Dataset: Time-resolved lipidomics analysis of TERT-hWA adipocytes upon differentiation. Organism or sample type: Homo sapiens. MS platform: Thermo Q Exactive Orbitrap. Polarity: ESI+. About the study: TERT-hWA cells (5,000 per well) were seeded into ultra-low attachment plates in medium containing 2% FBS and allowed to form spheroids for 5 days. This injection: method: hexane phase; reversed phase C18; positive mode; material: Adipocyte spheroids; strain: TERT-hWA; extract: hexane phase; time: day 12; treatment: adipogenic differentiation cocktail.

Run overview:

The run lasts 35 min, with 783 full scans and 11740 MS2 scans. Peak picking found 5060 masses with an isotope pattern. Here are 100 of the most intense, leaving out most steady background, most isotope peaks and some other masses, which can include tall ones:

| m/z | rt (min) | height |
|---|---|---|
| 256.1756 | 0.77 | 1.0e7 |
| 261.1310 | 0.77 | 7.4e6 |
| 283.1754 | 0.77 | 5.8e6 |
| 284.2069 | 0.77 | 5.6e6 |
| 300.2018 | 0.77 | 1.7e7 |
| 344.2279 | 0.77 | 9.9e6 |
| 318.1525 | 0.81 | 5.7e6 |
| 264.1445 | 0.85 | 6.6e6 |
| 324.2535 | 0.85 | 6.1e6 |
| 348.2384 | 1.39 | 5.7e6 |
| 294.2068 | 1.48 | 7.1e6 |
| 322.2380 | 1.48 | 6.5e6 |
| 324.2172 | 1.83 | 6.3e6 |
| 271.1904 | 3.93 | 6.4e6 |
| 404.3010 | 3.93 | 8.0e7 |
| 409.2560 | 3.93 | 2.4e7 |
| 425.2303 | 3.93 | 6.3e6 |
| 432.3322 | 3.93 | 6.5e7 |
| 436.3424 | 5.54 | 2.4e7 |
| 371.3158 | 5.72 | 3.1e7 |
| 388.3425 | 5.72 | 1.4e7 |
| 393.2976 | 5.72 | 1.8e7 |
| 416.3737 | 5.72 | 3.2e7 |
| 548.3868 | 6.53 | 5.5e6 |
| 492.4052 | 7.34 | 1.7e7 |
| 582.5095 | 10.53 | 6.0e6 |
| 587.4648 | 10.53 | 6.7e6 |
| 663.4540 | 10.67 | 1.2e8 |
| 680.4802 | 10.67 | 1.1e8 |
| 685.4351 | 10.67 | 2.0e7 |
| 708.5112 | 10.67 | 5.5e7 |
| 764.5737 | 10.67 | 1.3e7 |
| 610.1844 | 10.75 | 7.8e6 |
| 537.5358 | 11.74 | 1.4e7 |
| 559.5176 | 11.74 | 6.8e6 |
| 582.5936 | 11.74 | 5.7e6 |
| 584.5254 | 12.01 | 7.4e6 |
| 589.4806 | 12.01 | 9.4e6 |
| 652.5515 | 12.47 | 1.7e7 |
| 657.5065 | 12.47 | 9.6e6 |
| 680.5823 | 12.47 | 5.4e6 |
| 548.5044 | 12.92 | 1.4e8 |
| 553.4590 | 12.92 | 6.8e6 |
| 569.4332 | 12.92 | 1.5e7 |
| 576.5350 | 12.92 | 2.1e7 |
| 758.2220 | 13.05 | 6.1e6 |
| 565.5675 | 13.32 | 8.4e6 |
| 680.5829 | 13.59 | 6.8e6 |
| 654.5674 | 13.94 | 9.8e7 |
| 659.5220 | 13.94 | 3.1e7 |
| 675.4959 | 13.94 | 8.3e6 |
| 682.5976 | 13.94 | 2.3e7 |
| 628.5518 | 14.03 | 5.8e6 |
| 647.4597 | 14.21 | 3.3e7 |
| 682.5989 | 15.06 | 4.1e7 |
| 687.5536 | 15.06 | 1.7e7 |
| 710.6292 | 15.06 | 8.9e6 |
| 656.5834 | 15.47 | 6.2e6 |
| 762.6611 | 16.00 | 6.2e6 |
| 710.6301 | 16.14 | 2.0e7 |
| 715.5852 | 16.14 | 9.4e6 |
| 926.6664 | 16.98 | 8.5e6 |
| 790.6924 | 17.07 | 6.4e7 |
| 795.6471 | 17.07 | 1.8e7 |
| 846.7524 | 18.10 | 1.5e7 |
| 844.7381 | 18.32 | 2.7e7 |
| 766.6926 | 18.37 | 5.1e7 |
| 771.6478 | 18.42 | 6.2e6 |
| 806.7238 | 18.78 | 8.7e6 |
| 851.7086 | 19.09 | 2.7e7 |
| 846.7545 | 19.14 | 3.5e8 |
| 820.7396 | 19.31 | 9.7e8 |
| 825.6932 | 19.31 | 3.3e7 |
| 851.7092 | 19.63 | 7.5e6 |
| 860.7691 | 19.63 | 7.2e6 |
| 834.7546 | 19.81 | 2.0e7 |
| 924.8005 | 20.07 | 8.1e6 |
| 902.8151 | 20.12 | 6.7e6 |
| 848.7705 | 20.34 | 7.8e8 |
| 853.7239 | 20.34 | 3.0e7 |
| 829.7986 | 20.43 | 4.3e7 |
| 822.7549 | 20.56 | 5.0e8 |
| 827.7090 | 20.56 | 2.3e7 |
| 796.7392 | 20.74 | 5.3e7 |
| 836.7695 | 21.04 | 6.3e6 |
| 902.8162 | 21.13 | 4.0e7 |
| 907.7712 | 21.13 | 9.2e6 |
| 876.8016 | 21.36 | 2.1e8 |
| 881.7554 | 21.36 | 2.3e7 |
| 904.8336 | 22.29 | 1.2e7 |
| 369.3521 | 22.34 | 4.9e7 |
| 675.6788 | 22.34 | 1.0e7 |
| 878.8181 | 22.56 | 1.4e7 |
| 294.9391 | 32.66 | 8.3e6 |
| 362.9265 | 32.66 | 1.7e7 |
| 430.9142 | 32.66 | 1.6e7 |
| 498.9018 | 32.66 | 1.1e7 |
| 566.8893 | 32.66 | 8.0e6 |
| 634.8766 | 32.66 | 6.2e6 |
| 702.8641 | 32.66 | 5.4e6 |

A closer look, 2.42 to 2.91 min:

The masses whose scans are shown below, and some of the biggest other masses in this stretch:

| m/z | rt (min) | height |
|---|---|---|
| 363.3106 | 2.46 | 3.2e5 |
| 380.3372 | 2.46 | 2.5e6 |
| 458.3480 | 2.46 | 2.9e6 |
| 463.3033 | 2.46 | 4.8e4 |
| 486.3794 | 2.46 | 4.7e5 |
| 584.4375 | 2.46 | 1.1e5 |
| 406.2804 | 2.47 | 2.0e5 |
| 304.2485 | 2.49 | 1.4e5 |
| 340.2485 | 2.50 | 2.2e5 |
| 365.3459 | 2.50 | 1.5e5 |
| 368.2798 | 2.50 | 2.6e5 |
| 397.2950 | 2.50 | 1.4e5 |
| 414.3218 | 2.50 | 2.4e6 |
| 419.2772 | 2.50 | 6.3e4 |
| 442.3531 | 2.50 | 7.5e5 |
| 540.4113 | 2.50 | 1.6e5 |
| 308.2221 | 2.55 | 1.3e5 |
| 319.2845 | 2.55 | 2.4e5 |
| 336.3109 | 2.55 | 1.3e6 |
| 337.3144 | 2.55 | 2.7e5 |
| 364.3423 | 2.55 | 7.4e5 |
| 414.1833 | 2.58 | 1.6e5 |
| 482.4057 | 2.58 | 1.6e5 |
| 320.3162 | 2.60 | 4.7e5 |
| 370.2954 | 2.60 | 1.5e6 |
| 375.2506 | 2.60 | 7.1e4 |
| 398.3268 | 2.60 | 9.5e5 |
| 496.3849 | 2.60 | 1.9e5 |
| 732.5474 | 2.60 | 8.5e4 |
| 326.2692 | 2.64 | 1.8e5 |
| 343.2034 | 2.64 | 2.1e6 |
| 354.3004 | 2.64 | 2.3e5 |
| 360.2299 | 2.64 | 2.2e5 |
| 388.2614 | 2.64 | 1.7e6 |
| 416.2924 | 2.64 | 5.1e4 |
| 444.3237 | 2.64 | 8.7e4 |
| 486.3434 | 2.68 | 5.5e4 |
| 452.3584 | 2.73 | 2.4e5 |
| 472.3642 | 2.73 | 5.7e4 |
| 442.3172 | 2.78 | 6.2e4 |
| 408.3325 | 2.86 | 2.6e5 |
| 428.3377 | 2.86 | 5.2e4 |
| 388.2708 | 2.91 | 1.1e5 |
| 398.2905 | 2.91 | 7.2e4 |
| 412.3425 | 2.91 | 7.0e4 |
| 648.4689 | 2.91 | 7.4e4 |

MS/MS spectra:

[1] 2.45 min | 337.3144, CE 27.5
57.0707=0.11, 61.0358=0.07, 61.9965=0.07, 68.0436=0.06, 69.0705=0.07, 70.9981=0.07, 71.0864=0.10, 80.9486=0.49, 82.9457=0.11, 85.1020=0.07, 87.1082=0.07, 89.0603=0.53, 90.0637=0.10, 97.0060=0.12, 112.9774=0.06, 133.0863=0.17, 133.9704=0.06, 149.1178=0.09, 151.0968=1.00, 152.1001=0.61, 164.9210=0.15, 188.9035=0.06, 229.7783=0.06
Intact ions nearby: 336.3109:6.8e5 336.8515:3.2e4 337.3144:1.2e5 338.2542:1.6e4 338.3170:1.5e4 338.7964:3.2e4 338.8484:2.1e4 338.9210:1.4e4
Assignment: [M+NH4]+ of C18H38O4; a weak lead is Triethylene Glycol Monododecyl Ether, CCCCCCCCCCCCOCCOCCOCCO or something close to it. The selected precursor is its M+1 isotope peak. Estimated probability 0.65.

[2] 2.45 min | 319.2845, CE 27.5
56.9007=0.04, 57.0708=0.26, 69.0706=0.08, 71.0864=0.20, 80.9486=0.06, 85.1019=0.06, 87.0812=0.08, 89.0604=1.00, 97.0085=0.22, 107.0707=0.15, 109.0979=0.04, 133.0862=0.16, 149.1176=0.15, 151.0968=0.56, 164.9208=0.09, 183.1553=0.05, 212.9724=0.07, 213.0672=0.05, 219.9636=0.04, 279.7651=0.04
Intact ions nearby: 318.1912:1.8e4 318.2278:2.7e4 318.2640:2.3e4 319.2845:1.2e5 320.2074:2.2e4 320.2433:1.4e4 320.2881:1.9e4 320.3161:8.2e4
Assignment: C18H39O4+; most likely C18H38O4 as [M+H]+. No structure assigned. Estimated probability 0.95. Likely class: Organooxygen compounds.
Annotated peaks: 57.0708 C4H9+; 69.0706 C5H9+; 71.0864 C5H11+; 85.1019 C6H13+; 87.0812 C5H11O+; 107.0707 C4H11O3+; 149.1176 C7H17O3+; 151.0968 C6H15O4+

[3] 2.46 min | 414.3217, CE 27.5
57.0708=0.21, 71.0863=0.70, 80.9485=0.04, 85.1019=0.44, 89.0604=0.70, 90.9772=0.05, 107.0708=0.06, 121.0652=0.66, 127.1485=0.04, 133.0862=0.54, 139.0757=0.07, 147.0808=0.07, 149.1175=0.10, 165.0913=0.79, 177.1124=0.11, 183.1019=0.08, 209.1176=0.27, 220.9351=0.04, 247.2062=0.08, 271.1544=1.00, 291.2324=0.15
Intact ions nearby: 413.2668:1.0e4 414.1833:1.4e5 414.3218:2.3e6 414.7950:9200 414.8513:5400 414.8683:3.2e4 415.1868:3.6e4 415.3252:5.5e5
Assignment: [M+NH4]+ of C23H40O5; a weak lead is nonoxynol 4, CCCCCCCCCc1ccc(OCCOCCOCCOCCO)cc1 or something close to it. Estimated probability 0.51.
Annotated peaks: 57.0708 C4H9+; 71.0863 C5H11+; 85.1019 C6H13+; 107.0708 C4H11O3+; 121.0652 C8H9O+; 127.1485 C9H19+; 139.0757 C8H11O2+; 147.0808 C10H11O+; 149.1175 C7H17O3+; 165.0913 C10H13O2+; 183.1019 C10H15O3+; 209.1176 C12H17O3+; 271.1544 C14H23O5+

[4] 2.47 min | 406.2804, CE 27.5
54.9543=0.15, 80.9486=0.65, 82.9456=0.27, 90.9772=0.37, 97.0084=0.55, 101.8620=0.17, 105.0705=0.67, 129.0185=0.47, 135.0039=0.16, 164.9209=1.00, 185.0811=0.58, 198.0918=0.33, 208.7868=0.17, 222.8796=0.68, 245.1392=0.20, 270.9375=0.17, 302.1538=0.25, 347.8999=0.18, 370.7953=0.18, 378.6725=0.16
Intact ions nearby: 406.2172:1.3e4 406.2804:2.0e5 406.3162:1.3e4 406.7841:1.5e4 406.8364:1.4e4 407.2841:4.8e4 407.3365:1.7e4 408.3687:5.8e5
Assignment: Ion formula probably C20H40NO7+. Much of the strong signal is not assigned to this ion.

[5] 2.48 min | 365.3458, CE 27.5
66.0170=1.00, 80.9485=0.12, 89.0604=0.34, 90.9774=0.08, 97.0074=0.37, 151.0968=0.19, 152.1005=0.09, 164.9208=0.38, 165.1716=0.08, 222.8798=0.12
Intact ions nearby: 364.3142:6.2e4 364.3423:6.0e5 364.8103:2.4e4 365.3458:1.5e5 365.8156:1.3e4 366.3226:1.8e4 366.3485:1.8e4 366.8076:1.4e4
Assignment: Ion formula probably C20H46NO4+. The selected precursor is its M+1 isotope peak.

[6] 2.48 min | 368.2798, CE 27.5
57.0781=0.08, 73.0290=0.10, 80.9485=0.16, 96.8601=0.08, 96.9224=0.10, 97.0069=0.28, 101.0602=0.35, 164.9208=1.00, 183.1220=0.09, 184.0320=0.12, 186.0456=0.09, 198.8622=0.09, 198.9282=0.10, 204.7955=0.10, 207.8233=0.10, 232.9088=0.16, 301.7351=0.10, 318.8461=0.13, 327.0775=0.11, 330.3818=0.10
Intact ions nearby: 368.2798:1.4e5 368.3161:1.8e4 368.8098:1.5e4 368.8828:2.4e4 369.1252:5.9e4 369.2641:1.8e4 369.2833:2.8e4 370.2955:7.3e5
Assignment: Ion formula probably C21H38NO4+. A better scan would help confirm this. Much of the strong signal is not assigned to this ion.

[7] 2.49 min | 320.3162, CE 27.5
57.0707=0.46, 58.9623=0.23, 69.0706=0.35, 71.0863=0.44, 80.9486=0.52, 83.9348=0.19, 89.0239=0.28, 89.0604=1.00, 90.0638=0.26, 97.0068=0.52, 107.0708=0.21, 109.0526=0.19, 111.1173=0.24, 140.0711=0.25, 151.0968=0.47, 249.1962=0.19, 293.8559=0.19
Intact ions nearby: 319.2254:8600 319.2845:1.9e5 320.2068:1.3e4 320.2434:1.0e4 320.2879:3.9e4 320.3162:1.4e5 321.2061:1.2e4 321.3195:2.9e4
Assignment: Ion formula probably C18H42NO3+. A better scan would help confirm this.

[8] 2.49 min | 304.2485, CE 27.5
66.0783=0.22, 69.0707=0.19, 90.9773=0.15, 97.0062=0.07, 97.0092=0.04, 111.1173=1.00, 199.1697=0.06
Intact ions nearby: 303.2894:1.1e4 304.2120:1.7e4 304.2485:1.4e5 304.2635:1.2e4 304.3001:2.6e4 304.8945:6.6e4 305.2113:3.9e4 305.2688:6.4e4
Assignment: [M+NH4]+ of C16H30O4, probably 2,2,4-Trimethyl-1,3-pentadienol diisobutyrate, CC(C)C(=O)OCC(C)(C)C(OC(=O)C(C)C)C(C)C. Estimated probability 0.85.
Annotated peaks: 69.0707 C5H9+; 111.1173 C8H15+; 199.1697 C12H23O2+
Candidates for C16H30O4 [M+NH4]+, with the chance of each: 2,2,4-Trimethyl-1,3-pentadienol diisobutyrate, CC(C)C(=O)OCC(C)(C)C(OC(=O)C(C)C)C(C)C, p=0.85; (3-butanoyloxy-2,2,4-trimethylpentyl) butanoate, CCCC(=O)OCC(C)(C)C(OC(=O)CCC)C(C)C, p=0.04; none of these, p=0.11

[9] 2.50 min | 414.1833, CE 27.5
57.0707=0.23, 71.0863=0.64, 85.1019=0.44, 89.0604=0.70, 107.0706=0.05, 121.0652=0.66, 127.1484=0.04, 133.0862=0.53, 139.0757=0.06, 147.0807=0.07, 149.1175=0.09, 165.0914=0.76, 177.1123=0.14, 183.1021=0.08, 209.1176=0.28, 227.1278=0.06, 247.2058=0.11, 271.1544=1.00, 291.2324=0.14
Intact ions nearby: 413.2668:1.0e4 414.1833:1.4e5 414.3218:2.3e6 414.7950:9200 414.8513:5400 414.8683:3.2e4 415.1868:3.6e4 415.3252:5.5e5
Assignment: By mass alone: 149.1175 C7H17O3+, 133.0862 C6H13O3+, 121.0652 C8H9O+, 107.0706 C4H11O3+, 89.0604 C4H9O2+, 85.1019 C6H13+, 71.0863 C5H11+, 57.0707 C4H9+. Commonly read as 133.0862 (polyethylene glycol unit), 89.0604 (polyethylene glycol unit), though other structures fit. Formula: undetermined. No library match. The spectrum may be mixed.

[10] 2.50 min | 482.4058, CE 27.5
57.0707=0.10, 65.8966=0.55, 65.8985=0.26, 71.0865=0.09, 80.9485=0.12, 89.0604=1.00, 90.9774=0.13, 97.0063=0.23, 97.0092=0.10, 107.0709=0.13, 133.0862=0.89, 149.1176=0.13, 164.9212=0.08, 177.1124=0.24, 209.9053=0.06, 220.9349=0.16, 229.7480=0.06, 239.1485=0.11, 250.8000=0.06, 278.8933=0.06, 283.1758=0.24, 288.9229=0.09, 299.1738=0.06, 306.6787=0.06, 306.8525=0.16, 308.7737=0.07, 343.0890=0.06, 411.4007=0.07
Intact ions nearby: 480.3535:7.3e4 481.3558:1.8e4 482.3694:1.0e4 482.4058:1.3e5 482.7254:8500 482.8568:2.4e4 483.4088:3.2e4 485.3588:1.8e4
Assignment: C25H56NO7+; most likely C25H52O7 as [M+NH4]+. No structure assigned. A better scan would help confirm this. Estimated probability 0.91.
Annotated peaks: 57.0707 C4H9+; 71.0865 C5H11+; 107.0709 C4H11O3+; 149.1176 C7H17O3+; 283.1758 C12H27O7+
Candidates for C25H52O7 [M+NH4]+, with the chance of each: CCCCCCCCCCCCCOCCOCCOCCOCCOCCOCCO, p=0.21; CCCCCCCCCCCC(C)OCCOCCOCCOCCOCCOCCO (in silico), p=0.05; none of these, p=0.74

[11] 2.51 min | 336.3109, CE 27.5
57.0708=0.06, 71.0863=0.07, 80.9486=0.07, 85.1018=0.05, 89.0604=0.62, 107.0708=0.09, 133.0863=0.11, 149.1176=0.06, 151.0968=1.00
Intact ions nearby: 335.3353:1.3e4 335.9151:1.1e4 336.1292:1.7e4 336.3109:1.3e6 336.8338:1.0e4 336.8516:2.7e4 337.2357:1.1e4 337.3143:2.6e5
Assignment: Appears at about the same time as scan 2, and the two masses fit one molecule, C18H38O4, as [M+H]+ there and [M+NH4]+ here. [M+NH4]+ of C18H38O4; probably Triethylene Glycol Monododecyl Ether, CCCCCCCCCCCCOCCOCCOCCO or a near isomer. Estimated probability 0.77. Likely class: Organooxygen compounds.
Annotated peaks: 57.0708 C4H9+; 71.0863 C5H11+; 85.1018 C6H13+; 107.0708 C4H11O3+; 149.1176 C7H17O3+; 151.0968 C6H15O4+

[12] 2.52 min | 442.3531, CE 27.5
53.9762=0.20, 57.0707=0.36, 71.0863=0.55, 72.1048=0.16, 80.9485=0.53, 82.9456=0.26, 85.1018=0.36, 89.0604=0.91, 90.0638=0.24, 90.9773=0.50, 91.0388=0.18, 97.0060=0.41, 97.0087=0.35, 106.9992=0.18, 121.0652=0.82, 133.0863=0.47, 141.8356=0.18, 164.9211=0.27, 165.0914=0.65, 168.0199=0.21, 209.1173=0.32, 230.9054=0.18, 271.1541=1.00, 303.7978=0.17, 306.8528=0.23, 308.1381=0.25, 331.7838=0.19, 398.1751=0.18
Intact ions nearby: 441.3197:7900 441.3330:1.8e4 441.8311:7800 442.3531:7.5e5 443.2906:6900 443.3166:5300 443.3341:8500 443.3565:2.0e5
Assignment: Ion formula probably C25H48NO5+. Estimated probability 0.88.
Annotated peaks: 57.0707 C4H9+; 71.0863 C5H11+; 85.1018 C6H13+; 91.0388 C3H7O3+; 121.0652 C8H9O+; 165.0914 C10H13O2+; 209.1173 C12H17O3+; 271.1541 C14H23O5+

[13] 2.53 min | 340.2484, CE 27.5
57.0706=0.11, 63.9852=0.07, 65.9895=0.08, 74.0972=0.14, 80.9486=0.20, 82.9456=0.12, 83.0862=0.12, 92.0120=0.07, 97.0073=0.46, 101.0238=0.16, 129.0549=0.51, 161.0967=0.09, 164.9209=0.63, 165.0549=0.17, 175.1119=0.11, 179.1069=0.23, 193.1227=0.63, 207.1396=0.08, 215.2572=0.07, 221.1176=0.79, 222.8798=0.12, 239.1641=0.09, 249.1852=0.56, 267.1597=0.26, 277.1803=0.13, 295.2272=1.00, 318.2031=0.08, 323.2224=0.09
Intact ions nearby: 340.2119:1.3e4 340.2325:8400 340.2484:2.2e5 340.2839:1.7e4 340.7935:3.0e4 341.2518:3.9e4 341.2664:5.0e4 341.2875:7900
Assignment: C19H34NO4+; most likely C19H30O4 as [M+NH4]+. No structure assigned. Estimated probability 0.85.
Annotated peaks: 57.0706 C4H9+; 83.0862 C6H11+; 101.0238 C4H5O3+; 129.0549 C6H9O3+; 161.0967 C11H13O+; 165.0549 C9H9O3+; 175.1119 C12H15O+; 179.1069 C11H15O2+; 193.1227 C12H17O2+; 207.1396 C13H19O2+; 249.1852 C16H25O2+ loss of C3H9NO2; 267.1597 C15H23O4+ loss of C4H11N; 277.1803 C17H25O3+; 295.2272 C18H31O3+ loss of CH3NO; 323.2224 C19H31O4+ loss of NH3

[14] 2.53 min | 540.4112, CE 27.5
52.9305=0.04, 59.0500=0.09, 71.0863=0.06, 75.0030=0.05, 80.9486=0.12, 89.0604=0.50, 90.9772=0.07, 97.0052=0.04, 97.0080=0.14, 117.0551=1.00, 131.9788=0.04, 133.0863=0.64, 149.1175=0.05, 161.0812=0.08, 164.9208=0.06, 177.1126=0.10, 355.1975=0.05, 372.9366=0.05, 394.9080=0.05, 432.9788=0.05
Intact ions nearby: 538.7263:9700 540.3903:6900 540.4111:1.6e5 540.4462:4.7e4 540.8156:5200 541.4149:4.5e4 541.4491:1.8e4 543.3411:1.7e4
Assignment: [M+NH4]+ of C27H54O9; probably CCCCCCCCCCCCOCCOCCOCCOCCOCCOCCOCC(=O)OC or a near isomer. Estimated probability 0.73. Likely class: Carboxylic acids and derivatives.
Annotated peaks: 59.0500 C3H7O+; 71.0863 C5H11+; 89.0604 C4H9O2+; 117.0551 C5H9O3+; 133.0863 C6H13O3+; 149.1175 C7H17O3+; 161.0812 C7H13O4+; 177.1126 C8H17O4+; 355.1975 C15H31O9+

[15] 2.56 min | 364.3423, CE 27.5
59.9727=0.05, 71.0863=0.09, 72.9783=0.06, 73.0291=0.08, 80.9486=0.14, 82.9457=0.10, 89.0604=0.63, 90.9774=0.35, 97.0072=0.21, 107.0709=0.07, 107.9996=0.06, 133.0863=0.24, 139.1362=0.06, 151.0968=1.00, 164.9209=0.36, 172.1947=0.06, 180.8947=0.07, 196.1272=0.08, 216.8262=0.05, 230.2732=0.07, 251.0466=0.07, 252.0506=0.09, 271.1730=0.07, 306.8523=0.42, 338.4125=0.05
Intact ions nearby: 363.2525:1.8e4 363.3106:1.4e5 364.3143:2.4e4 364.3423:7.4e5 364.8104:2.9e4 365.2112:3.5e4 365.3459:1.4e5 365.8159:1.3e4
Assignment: [M+NH4]+ of C20H42O4; a weak lead is 2-[2-(2-tetradecoxyethoxy)ethoxy]ethanol, CCCCCCCCCCCCCCOCCOCCOCCO or something close to it. Estimated probability 0.58.
Annotated peaks: 71.0863 C5H11+; 73.0291 C3H5O2+; 107.0709 C4H11O3+; 151.0968 C6H15O4+

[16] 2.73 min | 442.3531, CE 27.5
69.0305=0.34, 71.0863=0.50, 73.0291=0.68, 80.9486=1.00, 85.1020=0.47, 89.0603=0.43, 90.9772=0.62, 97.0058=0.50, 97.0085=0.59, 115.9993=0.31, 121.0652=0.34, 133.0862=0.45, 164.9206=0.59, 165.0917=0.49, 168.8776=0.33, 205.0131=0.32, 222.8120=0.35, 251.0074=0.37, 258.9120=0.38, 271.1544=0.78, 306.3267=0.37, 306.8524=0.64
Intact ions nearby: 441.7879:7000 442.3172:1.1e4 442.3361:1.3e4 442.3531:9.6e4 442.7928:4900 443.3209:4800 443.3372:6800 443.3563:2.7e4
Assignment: Composition C25H48NO5+; not identified further. A better scan would help confirm this. Much of the strong signal is not assigned to this ion.

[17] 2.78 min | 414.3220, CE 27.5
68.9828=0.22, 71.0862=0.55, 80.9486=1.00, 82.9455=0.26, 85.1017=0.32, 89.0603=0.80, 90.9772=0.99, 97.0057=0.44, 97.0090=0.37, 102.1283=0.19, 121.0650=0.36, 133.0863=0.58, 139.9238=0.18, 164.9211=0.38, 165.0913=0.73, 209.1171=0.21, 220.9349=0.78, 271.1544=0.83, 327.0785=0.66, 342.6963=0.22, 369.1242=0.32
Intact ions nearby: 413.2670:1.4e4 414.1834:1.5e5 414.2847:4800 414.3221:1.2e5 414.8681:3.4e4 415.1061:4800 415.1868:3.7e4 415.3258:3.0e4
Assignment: C23H44NO5+; most likely C23H40O5 as [M+NH4]+. No structure assigned. Much of the strong signal is not assigned to this ion. The spectrum may be mixed.

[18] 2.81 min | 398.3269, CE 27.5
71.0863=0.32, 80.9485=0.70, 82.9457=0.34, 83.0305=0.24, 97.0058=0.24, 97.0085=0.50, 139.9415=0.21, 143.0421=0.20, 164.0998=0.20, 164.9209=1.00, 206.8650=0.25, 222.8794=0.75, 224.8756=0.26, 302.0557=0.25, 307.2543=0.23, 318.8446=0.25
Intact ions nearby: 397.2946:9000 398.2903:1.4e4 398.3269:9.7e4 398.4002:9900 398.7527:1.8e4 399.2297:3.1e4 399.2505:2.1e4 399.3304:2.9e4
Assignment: Ion formula probably C23H44NO4+. A better scan would help confirm this. Much of the strong signal is not assigned to this ion.

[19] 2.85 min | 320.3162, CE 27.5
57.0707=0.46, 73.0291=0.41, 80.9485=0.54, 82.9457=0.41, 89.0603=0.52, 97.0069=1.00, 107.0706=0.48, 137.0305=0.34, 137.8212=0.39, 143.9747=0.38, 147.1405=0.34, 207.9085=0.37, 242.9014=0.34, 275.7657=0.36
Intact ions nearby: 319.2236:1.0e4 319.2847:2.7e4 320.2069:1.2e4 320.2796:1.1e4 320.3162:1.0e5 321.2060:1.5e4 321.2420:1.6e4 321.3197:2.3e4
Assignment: Ion formula probably C18H42NO3+. A better scan would help confirm this. Much of the strong signal is not assigned to this ion.

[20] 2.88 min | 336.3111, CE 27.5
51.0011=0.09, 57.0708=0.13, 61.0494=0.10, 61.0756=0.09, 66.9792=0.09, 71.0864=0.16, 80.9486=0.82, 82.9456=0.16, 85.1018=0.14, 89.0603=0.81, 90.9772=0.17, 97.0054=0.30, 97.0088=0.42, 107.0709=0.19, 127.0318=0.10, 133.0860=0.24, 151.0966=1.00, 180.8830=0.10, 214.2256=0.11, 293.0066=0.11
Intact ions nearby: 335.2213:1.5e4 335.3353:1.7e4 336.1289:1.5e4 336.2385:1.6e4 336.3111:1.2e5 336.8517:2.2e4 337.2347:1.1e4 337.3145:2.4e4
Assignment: This mass peaks at the same time as that of scan 2, and together they fit one molecule, C18H38O4, as [M+H]+ there and [M+NH4]+ here. [M+NH4]+ of C18H38O4; a weak lead is Triethylene Glycol Monododecyl Ether, CCCCCCCCCCCCOCCOCCOCCO or something close to it. Estimated probability 0.67. Likely class: Organooxygen compounds.
Annotated peaks: 57.0708 C4H9+; 71.0864 C5H11+; 85.1018 C6H13+; 107.0709 C4H11O3+; 151.0966 C6H15O4+

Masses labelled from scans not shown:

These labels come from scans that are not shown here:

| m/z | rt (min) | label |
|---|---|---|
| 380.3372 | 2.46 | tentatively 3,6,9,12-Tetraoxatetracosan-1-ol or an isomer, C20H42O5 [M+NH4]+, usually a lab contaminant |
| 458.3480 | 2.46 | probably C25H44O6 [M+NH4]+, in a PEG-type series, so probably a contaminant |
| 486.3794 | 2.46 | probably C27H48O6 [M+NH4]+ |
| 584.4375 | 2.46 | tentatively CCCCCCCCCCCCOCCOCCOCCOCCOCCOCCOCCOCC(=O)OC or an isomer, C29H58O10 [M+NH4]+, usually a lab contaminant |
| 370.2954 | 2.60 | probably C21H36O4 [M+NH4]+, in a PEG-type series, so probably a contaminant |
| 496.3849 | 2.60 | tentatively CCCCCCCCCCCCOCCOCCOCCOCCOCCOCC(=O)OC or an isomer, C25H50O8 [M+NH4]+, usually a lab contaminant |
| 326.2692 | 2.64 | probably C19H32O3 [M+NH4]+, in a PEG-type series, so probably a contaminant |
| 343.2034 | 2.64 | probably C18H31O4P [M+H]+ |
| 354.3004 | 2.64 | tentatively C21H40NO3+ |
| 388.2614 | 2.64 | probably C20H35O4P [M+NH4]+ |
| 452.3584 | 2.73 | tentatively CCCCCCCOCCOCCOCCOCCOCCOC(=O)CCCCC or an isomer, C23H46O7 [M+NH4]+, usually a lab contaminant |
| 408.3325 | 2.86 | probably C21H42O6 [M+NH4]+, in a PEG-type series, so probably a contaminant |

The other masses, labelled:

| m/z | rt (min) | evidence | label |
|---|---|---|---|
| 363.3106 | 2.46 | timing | probably [M+H]+ of the molecule that gives 380.3372 (tentatively 3,6,9,12-Tetraoxatetracosan-1-ol or an isomer), usually a lab contaminant |
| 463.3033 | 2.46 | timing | probably [M+Na]+ of the molecule that gives 458.3480 (C25H44O6), in a PEG-type series, so probably a contaminant |
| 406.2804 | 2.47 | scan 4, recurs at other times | tentatively C20H40NO7+ (the spectrum may be mixed) (perhaps background, or a peak's tail) |
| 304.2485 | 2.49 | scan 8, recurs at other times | likely 2,2,4-Trimethyl-1,3-pentadienol diisobutyrate, C16H30O4 [M+NH4]+, usually a lab contaminant (perhaps background, or a peak's tail) |
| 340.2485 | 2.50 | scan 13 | probably C19H30O4 [M+NH4]+ |
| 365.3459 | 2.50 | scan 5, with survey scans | probably an isotope peak of 364.3423 |
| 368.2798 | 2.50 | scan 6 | tentatively C21H38NO4+ (the spectrum may be mixed) |
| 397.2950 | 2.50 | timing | probably [M+H]+ of the molecule that gives 414.3218 (tentatively nonoxynol 4 or an isomer), usually a lab contaminant |
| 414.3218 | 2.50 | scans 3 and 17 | tentatively nonoxynol 4 or an isomer, C23H40O5 [M+NH4]+, usually a lab contaminant |
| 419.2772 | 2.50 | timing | probably [M+Na]+ of the molecule that gives 414.3218 (tentatively nonoxynol 4 or an isomer), usually a lab contaminant |
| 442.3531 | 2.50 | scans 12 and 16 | tentatively C25H48NO5+ |
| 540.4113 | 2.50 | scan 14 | likely CCCCCCCCCCCCOCCOCCOCCOCCOCCOCCOCC(=O)OC or an isomer, C27H54O9 [M+NH4]+, usually a lab contaminant |
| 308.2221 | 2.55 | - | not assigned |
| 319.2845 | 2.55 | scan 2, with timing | probably [M+H]+ of the molecule that gives 336.3109 (likely Triethylene Glycol Monododecyl Ether or an isomer), usually a lab contaminant |
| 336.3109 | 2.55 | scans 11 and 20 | likely Triethylene Glycol Monododecyl Ether or an isomer, C18H38O4 [M+NH4]+, usually a lab contaminant |
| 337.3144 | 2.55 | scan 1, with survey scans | probably an isotope peak of 336.3109 |
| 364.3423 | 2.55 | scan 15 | tentatively 2-[2-(2-tetradecoxyethoxy)ethoxy]ethanol or an isomer, C20H42O4 [M+NH4]+, usually a lab contaminant |
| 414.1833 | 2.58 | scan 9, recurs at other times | not assigned (perhaps background, or a peak's tail) |
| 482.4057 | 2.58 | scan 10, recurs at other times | probably C25H52O7 [M+NH4]+ (perhaps background, or a peak's tail) |
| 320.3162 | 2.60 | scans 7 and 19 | tentatively C18H42NO3+ |
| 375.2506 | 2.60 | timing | probably [M+Na]+ of the molecule that gives 370.2954 (C21H36O4), in a PEG-type series, so probably a contaminant |
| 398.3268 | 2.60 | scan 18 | tentatively C23H44NO4+ (the spectrum may be mixed) |
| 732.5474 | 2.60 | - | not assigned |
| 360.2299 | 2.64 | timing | probably [M+NH4]+ of the molecule that gives 343.2034 (C18H31O4P) |
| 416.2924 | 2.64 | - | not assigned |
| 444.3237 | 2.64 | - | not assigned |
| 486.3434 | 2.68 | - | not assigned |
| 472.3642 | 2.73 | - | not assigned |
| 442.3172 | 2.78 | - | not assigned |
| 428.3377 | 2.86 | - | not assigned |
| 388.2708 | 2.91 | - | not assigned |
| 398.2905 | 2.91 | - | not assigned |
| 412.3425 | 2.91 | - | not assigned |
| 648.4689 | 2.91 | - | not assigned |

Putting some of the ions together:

- At 2.46 min, 2 masses probably come from one molecule, tentatively 3,6,9,12-Tetraoxatetracosan-1-ol or an isomer (C20H42O5), usually a lab contaminant: 380.3372 [M+NH4]+ and 363.3106 [M+H]+.
- At 2.46 min, 2 masses probably come from one molecule, C25H44O6, in a PEG-type series, so probably a contaminant: 458.3480 [M+NH4]+ and 463.3033 [M+Na]+.
- At 2.50 min, 3 masses probably come from one molecule, tentatively nonoxynol 4 or an isomer (C23H40O5), usually a lab contaminant: 414.3218 [M+NH4]+, 397.2950 [M+H]+ and 419.2772 [M+Na]+.
- At 2.55 min, 2 masses probably come from one molecule, likely Triethylene Glycol Monododecyl Ether or an isomer (C18H38O4), usually a lab contaminant: 336.3109 [M+NH4]+ and 319.2845 [M+H]+.
- At 2.60 min, 2 masses probably come from one molecule, C21H36O4, in a PEG-type series, so probably a contaminant: 370.2954 [M+NH4]+ and 375.2506 [M+Na]+.
- At 2.64 min, 2 masses probably come from one molecule, C18H31O4P: 343.2034 [M+H]+ and 360.2299 [M+NH4]+.